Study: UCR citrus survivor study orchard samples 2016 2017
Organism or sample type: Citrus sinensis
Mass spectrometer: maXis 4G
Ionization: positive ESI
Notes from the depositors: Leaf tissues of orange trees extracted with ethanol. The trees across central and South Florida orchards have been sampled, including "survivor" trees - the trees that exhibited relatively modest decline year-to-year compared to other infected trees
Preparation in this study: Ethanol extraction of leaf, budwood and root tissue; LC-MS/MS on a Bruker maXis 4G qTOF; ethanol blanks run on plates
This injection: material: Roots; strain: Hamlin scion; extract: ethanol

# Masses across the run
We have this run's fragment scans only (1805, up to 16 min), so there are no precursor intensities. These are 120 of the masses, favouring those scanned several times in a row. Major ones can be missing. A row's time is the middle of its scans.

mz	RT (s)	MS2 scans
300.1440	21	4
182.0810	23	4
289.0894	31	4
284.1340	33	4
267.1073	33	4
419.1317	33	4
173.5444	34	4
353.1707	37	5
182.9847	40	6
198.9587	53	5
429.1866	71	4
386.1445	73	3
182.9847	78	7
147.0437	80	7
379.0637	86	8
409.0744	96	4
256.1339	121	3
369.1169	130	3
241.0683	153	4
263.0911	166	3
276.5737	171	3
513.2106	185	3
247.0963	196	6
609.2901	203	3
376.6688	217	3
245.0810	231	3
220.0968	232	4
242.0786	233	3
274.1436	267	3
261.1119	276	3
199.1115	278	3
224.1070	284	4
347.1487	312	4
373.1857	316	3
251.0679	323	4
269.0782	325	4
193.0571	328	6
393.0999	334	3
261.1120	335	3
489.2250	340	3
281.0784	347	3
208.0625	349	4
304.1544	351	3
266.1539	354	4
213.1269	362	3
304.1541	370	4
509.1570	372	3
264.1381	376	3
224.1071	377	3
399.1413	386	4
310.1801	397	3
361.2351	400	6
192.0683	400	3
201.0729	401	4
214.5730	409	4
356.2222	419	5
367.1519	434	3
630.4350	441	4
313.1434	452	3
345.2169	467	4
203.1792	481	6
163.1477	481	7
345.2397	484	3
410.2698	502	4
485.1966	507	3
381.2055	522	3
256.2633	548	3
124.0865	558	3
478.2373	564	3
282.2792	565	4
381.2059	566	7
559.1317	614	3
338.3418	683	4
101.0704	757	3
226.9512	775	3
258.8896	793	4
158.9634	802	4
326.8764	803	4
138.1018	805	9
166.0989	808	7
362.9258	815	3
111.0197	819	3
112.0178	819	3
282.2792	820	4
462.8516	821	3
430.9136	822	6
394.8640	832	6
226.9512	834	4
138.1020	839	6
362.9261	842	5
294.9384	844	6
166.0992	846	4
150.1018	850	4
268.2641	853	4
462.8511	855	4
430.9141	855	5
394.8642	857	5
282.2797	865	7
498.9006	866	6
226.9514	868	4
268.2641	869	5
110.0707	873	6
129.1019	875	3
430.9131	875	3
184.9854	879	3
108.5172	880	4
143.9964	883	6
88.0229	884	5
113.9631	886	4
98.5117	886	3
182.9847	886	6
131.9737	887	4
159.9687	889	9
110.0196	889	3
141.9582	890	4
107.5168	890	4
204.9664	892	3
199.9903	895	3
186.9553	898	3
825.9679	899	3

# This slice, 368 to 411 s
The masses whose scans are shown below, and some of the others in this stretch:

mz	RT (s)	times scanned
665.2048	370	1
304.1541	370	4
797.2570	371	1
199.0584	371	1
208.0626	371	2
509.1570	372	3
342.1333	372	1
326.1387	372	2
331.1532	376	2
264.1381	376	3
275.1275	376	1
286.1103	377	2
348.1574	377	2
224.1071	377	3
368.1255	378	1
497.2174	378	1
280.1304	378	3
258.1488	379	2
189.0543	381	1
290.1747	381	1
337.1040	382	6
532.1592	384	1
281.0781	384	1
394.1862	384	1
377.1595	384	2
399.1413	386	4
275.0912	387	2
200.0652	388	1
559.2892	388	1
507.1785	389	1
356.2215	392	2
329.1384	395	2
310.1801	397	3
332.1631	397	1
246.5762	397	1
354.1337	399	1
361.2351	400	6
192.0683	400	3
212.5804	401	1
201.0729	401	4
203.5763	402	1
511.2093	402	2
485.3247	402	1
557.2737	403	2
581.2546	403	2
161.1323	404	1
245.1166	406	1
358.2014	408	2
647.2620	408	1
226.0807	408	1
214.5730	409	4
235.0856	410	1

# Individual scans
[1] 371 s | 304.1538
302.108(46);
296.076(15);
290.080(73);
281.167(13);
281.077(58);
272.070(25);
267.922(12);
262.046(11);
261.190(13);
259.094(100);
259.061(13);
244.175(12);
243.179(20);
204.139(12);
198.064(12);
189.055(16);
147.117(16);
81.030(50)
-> Losses from the precursor: C2H7N to 259.094. Tentative composition C17H22NO4+. Much of the strong signal is not assigned to this ion.

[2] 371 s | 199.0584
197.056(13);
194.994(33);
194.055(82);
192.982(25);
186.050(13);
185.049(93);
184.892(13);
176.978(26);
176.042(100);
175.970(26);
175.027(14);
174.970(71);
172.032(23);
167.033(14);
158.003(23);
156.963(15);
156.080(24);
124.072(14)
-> Losses from the precursor: CH4O to 167.033. No formula scored well. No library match.

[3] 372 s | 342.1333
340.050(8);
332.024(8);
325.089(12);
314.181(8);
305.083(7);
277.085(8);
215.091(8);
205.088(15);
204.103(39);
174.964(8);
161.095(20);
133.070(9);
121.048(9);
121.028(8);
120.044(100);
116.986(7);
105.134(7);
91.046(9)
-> Tentative composition C19H20NO5+.

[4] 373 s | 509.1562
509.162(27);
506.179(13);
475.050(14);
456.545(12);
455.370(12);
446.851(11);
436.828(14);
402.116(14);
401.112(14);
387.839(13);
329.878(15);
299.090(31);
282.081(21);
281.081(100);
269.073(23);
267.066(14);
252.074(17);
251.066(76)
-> Likely formula C29H26O7 ([M+Na]+, ion C29H26NaO7+). This scan alone may not settle the call.

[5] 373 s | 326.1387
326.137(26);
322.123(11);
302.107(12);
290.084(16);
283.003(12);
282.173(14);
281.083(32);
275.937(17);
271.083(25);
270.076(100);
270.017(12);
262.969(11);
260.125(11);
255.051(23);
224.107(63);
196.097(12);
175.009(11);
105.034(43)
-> Losses from the precursor: C4H8 to 270.076. Tentative composition C19H20NO4+.
Candidates for C19H19NO4 [M+H]+, with the chance of each: 10% Buxifoliadine C, COc1cc2[nH]c3c(O)cccc3c(=O)c2c(O)c1CC=C(C)C | 6% Glycocitrine-I, CC(C)=CCc1c(O)cc(O)c2c(=O)c3cccc(O)c3n(C)c12 | 3% COC(=O)c1cc(O)c2[nH]c3ccc(O)c(CC=C(C)C)c3c2c1 | 81% other

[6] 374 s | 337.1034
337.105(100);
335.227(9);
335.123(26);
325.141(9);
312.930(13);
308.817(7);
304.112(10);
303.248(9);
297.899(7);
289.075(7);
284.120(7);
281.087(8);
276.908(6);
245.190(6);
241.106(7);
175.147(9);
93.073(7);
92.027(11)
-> Tentative composition C18H18NaO5+. Another ion of the same compound would help confirm this.

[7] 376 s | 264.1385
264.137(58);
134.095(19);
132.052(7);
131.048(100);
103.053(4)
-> Likely formula C18H17NO ([M+H]+, ion C18H18NO+).
Candidates for C18H17NO [M+H]+, with the chance of each: 49% N-methyl-3-phenyl-N-[(Z)-2-phenylethenyl]prop-2-enamide, CN(C=Cc1ccccc1)C(=O)C=Cc1ccccc1 | 51% other

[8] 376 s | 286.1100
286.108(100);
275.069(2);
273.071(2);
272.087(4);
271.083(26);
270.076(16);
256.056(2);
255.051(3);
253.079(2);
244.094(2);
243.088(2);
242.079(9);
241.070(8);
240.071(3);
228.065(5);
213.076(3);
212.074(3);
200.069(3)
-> Likely formula C16H15NO4 ([M+H]+, ion C16H16NO4+).

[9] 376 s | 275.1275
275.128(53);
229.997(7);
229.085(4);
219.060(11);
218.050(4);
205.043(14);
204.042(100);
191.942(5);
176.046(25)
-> Likely formula C16H18O4 ([M+H]+, ion C16H19O4+). This scan alone may not settle the call.
Candidates for C16H18O4 [M+H]+, with the chance of each: 9% Coumurrayin, COc1cc(OC)c2ccc(=O)oc2c1CC=C(C)C | 6% O-Methylcedrelopsin, COc1cc2ccc(=O)oc2c(CC=C(C)C)c1OC | 5% 5,6-dimethoxy-8-(3-methylbut-2-enyl)chromen-2-one, COc1cc(CC=C(C)C)c2oc(=O)ccc2c1OC | 3% 6,7-dimethoxy-5-prenyl coumarin, COc1cc2oc(=O)ccc2c(CC=C(C)C)c1OC | 77% other

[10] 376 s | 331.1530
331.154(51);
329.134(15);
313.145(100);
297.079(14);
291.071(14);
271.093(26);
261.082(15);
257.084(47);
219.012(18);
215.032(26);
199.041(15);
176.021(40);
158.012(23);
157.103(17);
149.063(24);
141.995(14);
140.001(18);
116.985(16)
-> Tentative composition C19H23O5+. Much of the strong signal is not assigned to this ion.

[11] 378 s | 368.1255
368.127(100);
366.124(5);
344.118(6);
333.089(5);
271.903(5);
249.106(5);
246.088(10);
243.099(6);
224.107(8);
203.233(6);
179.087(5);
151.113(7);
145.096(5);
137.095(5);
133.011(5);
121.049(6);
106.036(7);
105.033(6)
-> Losses from the precursor: H2O + NH3 to 333.089. Tentative composition C22H19NNaO3+. Another ion of the same compound would help confirm this.

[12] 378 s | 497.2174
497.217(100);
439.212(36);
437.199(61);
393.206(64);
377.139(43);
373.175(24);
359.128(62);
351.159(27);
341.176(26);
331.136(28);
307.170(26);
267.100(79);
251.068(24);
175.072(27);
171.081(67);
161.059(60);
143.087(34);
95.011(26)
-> Losses from the precursor: C6H10O4 to 351.159. Tentative composition C28H33O8+.

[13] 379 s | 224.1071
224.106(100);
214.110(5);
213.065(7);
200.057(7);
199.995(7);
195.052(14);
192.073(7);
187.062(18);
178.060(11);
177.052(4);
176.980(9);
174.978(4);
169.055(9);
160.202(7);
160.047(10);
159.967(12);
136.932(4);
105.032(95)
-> Tentative composition C15H14NO+. This scan alone may not settle the call.

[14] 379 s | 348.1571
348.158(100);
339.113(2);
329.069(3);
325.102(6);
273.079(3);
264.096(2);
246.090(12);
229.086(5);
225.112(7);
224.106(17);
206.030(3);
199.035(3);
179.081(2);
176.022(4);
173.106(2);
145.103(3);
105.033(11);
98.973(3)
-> Likely formula C20H23NO3 ([M+Na]+, ion C20H23NNaO3+). This scan alone may not settle the call.

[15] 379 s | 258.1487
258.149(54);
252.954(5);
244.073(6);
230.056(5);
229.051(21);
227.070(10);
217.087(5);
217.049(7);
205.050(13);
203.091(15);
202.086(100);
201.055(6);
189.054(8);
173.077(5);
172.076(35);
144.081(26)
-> Losses from the precursor: C4H8 to 202.086. Tentative composition C16H20NO2+. This scan alone may not settle the call.

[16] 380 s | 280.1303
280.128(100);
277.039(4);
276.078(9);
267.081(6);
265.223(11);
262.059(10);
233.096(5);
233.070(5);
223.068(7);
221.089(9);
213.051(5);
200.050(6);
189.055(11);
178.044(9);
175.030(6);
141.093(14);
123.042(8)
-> Ion formula C16H19NNaO2+; adduct and structure open. Another ion of the same compound would help confirm this.

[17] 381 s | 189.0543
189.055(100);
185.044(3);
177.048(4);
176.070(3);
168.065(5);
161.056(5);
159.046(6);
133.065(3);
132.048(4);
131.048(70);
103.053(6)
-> Tentative composition C11H9O3+. This scan alone may not settle the call.

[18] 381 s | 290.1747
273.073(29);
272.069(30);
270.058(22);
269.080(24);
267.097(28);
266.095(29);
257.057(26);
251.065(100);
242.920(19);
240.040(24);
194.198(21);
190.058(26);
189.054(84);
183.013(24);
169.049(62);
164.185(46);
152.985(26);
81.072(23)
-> Tentative composition C17H24NO3+. This scan alone may not settle the call. Much of the strong signal is not assigned to this ion.

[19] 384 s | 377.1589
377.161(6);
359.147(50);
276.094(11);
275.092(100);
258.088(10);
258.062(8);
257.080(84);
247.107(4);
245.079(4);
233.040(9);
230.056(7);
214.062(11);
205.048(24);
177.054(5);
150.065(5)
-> Likely formula C20H24O7 ([M+H]+, ion C20H25O7+). Likely class: Coumarins and derivatives.

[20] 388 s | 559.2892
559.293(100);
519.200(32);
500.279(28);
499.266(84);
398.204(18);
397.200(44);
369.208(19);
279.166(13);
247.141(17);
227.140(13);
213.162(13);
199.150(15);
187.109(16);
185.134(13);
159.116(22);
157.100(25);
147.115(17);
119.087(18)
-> Losses from the precursor: C2H4O2 to 499.266. No formula scored well. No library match.

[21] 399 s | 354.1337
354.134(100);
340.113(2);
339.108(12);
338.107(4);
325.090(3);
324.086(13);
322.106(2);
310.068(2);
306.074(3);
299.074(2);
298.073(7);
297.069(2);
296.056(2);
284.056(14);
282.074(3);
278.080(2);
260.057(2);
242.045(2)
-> Ion formula C20H20NO5+; adduct and structure open.

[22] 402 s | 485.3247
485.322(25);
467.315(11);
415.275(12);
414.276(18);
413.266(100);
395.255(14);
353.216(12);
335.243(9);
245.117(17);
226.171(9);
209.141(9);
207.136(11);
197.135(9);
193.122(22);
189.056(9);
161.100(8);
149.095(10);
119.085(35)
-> Ion formula C30H45O5+; adduct and structure open.

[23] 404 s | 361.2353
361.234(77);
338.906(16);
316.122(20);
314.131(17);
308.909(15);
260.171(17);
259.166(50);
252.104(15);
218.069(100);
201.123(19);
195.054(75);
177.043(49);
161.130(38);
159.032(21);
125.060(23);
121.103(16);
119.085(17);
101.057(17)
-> Tentative composition C20H34NaO4+. This scan alone may not settle the call. Much of the strong signal is not assigned to this ion.

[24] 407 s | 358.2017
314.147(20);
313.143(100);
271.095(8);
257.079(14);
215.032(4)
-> Losses from the precursor: C2H7N to 313.143. Tentative composition C21H28NO4+. This scan alone may not settle the call.

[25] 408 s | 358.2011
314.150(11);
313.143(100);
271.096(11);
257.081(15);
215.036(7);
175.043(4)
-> Ion formula C21H28NO4+; adduct and structure open.

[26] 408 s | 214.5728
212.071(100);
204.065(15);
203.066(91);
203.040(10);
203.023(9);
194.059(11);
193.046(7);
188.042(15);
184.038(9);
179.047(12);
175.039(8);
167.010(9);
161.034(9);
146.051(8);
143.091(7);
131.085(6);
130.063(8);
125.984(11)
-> No formula scored well. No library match.

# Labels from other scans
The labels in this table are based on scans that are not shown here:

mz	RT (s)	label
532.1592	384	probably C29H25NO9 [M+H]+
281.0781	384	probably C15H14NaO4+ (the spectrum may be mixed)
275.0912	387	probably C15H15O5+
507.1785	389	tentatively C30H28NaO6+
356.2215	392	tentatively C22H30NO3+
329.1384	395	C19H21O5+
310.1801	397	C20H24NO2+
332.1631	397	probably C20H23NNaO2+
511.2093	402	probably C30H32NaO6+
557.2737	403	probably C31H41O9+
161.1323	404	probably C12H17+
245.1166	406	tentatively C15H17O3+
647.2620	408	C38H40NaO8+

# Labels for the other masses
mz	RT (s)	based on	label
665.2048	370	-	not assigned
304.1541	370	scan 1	tentatively C17H22NO4+ (the spectrum may be mixed)
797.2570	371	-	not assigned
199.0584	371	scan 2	not assigned
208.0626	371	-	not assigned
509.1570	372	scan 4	probably C29H26O7 [M+Na]+
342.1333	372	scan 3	tentatively C19H20NO5+
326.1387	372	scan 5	tentatively C19H20NO4+
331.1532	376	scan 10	tentatively C19H23O5+ (the spectrum may be mixed)
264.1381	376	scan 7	probably C18H17NO [M+H]+
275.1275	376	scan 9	probably C16H18O4 [M+H]+
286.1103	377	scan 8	probably C16H15NO4 [M+H]+
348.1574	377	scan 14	probably C20H23NO3 [M+Na]+
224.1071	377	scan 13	tentatively C15H14NO+
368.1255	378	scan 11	tentatively C22H19NNaO3+
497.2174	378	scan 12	tentatively C28H33O8+
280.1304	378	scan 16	probably C16H19NNaO2+
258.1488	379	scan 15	tentatively C16H20NO2+
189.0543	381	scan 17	tentatively C11H9O3+
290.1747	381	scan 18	tentatively C17H24NO3+ (the spectrum may be mixed)
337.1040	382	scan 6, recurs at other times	tentatively C18H18NaO5+ (perhaps background, or a peak's tail)
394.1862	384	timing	probably [M+NH4]+ of the molecule that gives 377.1595 (C20H24O7)
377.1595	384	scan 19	probably C20H24O7 [M+H]+
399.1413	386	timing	probably [M+Na]+ of the molecule that gives 377.1595 (C20H24O7)
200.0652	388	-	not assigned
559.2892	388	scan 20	not assigned
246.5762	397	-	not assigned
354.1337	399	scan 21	C20H20NO5+
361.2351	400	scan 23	tentatively C20H34NaO4+ (the spectrum may be mixed)
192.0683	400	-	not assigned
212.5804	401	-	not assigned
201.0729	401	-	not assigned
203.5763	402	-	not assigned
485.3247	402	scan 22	C30H45O5+
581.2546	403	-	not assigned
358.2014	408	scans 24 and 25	tentatively C21H28NO4+
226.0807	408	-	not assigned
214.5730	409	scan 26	not assigned
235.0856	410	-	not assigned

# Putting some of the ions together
- At 384 s, 3 masses probably come from one molecule, C20H24O7: 377.1595 [M+H]+, 399.1413 [M+Na]+ and 394.1862 [M+NH4]+.